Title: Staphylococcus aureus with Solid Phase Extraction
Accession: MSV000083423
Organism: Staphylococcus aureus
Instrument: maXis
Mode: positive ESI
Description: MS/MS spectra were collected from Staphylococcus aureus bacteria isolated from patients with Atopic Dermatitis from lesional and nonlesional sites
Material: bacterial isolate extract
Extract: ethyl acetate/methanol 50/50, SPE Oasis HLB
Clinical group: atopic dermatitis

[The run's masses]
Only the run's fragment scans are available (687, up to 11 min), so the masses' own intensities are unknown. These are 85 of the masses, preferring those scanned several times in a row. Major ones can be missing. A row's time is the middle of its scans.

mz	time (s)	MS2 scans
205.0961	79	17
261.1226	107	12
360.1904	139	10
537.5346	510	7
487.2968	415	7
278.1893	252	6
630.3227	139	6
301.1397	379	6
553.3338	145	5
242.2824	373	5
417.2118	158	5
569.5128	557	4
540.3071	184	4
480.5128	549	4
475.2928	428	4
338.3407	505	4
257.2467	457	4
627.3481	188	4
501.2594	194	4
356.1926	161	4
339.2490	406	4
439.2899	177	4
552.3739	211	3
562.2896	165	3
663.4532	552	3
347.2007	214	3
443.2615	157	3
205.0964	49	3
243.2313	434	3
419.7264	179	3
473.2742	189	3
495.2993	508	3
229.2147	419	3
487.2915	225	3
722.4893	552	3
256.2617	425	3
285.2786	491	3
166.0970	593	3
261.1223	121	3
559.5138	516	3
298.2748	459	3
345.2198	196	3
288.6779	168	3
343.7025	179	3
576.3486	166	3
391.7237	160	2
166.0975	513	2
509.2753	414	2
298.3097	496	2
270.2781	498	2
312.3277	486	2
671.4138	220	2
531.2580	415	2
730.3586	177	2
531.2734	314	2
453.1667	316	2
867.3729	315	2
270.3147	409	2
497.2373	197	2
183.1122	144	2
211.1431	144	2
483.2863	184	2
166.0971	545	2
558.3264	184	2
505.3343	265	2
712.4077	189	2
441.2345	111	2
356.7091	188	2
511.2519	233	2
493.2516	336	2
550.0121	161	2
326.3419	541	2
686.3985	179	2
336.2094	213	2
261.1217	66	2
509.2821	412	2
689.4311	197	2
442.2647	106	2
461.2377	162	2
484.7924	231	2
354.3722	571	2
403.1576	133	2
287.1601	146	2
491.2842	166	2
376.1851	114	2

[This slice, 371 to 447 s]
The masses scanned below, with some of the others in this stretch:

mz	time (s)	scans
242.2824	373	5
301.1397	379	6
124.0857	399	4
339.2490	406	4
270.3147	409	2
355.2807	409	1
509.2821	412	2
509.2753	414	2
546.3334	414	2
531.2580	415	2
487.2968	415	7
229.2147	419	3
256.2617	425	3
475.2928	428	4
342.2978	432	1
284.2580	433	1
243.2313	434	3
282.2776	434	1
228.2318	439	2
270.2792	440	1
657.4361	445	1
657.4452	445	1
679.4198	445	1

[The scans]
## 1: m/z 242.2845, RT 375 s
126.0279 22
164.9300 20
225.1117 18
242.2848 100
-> Tentative composition C16H36N+.

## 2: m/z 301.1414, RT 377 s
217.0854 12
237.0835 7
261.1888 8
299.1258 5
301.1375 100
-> Tentative composition C16H22NaO4+. A better scan would help confirm this.

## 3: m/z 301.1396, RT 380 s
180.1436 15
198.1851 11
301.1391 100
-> Tentative composition C16H22NaO4+. A better scan would help confirm this.

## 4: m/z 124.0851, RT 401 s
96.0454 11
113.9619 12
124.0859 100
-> Tentative composition C6H10N3+. A better scan would help confirm this.

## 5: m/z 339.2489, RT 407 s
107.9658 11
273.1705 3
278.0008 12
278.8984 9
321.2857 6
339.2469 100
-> Tentative composition C18H36NaO4+.

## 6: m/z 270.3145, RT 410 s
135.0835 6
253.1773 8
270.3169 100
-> Tentative composition C18H40N+. A better scan would help confirm this.

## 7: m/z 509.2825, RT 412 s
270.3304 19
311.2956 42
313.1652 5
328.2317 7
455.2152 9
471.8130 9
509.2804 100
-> Tentative composition C29H43NaO4P+. This ion alone may not settle the call.

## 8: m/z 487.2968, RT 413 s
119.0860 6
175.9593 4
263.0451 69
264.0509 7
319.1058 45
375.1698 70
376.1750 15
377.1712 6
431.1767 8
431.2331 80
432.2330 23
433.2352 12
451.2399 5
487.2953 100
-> Mass differences fit C4H8 to 431.2331. [M+H]+ of C29H43O4P; best candidate, uncertain: CC(C)(C)c1cc2c(c(C(C)(C)C)c1)OP(=O)(O)Oc1c(cc(C(C)(C)C)cc1C(C)(C)C)C2.
Possible structures for C29H43O4P [M+H]+ (probability): CC(C)(C)c1cc2c(c(C(C)(C)C)c1)OP(=O)(O)Oc1c(cc(C(C)(C)C)cc1C(C)(C)C)C2, p=54%; COP1(=O)Oc2c(cc(C(C)(C)C)cc2C(C)(C)C)-c2cc(C(C)(C)C)cc(C(C)(C)C)c2O1, p=3%; CC(C)(C)c1cc(C(C)(C)C)c2cc1Cc1cc(c(C(C)(C)C)cc1C(C)(C)C)OP(=O)(O)O2, p=3%; something else, p=40%

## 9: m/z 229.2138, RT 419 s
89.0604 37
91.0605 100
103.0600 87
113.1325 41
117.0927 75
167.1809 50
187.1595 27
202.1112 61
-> Tentative composition C14H29O2+. A better scan would help confirm this.

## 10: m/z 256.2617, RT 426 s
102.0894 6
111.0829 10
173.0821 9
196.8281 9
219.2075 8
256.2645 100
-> Tentative composition C16H34NO+. A better scan would help confirm this.

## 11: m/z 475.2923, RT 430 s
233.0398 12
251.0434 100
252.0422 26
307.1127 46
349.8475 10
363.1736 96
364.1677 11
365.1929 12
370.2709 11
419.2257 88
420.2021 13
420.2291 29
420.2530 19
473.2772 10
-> Mass differences fit C4H8 to 419.2257. Peaks explained: 363.1736 C20H28O4P+, 251.0434 C12H12O4P+. Likely formula C28H43O4P ([M+H]+, ion C28H44O4P+).

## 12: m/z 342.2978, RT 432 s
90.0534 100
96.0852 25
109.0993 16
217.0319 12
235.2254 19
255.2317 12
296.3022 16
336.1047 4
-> Assigned product ions: 255.2317 C16H31O2+, 109.0993 C8H13+, 90.0534 C3H8NO2+. Likely formula C20H39NO3 ([M+H]+, ion C20H40NO3+). Likely class: Carboxylic acids and derivatives.
Possible structures for C20H39NO3 [M+H]+ (probability): Ala-C17:0, CCCCCCCCCCCCCCCCC(=O)NC(C)C(=O)O (in silico), p=11%; something else, p=89%

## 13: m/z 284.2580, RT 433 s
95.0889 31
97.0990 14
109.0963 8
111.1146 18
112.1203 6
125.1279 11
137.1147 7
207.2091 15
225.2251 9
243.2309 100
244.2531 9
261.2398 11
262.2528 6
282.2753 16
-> Tentative composition C17H34NO2+. A better scan would help confirm this.

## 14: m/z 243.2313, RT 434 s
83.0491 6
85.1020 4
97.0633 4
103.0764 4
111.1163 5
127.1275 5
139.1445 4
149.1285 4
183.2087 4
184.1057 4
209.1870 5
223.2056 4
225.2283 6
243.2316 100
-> Mass differences fit C2H4O2 to 183.2087. Fragment formulas: 209.1870 C14H25O+, 183.2087 C13H27+, 111.1163 C8H15+, 103.0764 C5H11O2+, 85.1020 C6H13+, 83.0491 C5H7O+. Tentative composition C15H31O2+.

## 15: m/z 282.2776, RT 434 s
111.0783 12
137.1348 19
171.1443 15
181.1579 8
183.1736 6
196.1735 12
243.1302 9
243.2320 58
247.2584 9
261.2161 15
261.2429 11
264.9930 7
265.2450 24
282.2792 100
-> Tentative composition C18H36NO+. A better scan would help confirm this. Some main peaks are unassigned, so the spectrum may be mixed.

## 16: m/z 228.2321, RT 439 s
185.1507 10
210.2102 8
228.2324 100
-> Ion formula C14H30NO+; adduct and structure open. A better scan would help confirm this.

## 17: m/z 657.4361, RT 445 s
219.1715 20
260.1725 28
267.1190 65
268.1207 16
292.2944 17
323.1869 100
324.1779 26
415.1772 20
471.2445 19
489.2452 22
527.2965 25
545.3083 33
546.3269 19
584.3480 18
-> [M+H]+ of C39H60O8; best candidate, uncertain: CC(C)(C)c1cc(CCC(=O)OCC(CO)(CO)COC(=O)CCc2cc(C(C)(C)C)c(O)c(C(C)(C)C)c2)cc(C(C)(C)C)c1O. A better scan would help confirm this.
Possible structures for C39H60O8 [M+H]+ (probability): CC(C)(C)c1cc(CCC(=O)OCC(CO)(CO)COC(=O)CCc2cc(C(C)(C)C)c(O)c(C(C)(C)C)c2)cc(C(C)(C)C)c1O, p=53%; CC(C)(C)c1cc(CCC(=O)OCC(C)(COC(=O)CCc2cc(C(C)(C)C)c(O)c(C(C)(C)C)c2)C(O)O)cc(C(C)(C)C)c1O, p=3%; something else, p=44%

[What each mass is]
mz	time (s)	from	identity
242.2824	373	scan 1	tentatively C16H36N+
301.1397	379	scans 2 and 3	tentatively C16H22NaO4+
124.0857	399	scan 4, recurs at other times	tentatively C6H10N3+ (perhaps background, or a peak's tail)
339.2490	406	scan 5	tentatively C18H36NaO4+
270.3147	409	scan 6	tentatively C18H40N+
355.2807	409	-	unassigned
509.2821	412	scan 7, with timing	probably [M+Na]+ of the molecule that gives 487.2968 (C29H43O4P), usually a lab contaminant
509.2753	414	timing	probably [M+Na]+ of the molecule that gives 487.2968 (C29H43O4P), usually a lab contaminant
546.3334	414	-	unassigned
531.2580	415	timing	probably [M+2Na-H]+ of the molecule that gives 487.2968 (C29H43O4P), usually a lab contaminant
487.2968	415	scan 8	tentatively CC(C)(C)c1cc2c(c(C(C)(C)C)c1)OP(=O)(O)Oc1c(cc(C(C)(C)C)cc1C(C)(C)C)C2, C29H43O4P [M+H]+, usually a lab contaminant
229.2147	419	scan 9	tentatively C14H29O2+
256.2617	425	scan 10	tentatively C16H34NO+
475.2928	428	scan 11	probably C28H43O4P [M+H]+
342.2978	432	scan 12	probably C20H39NO3 [M+H]+
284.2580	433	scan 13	tentatively C17H34NO2+
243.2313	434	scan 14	tentatively C15H31O2+
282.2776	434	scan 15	tentatively C18H36NO+ (the spectrum may be mixed)
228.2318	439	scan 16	probably C14H30NO+
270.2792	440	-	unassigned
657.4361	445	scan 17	tentatively CC(C)(C)c1cc(CCC(=O)OCC(CO)(CO)COC(=O)CCc2cc(C(C)(C)C)c(O)c(C(C)(C)C)c2)cc(C(C)(C)C)c1O, C39H60O8 [M+H]+, usually a lab contaminant
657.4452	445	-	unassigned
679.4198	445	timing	probably [M+Na]+ of the molecule that gives 657.4361 (C39H60O8), usually a lab contaminant

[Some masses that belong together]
- At 415 s, 4 masses probably come from one molecule, tentatively CC(C)(C)c1cc2c(c(C(C)(C)C)c1)OP(=O)(O)Oc1c(cc(C(C)(C)C)cc1C(C)(C)C)C2 (C29H43O4P), usually a lab contaminant: 487.2968 [M+H]+, 509.2753 [M+Na]+, 509.2821 [M+Na]+ and 531.2580 [M+2Na-H]+.
- At 445 s, 2 masses probably come from one molecule, tentatively CC(C)(C)c1cc(CCC(=O)OCC(CO)(CO)COC(=O)CCc2cc(C(C)(C)C)c(O)c(C(C)(C)C)c2)cc(C(C)(C)C)c1O (C39H60O8), usually a lab contaminant: 657.4361 [M+H]+ and 679.4198 [M+Na]+.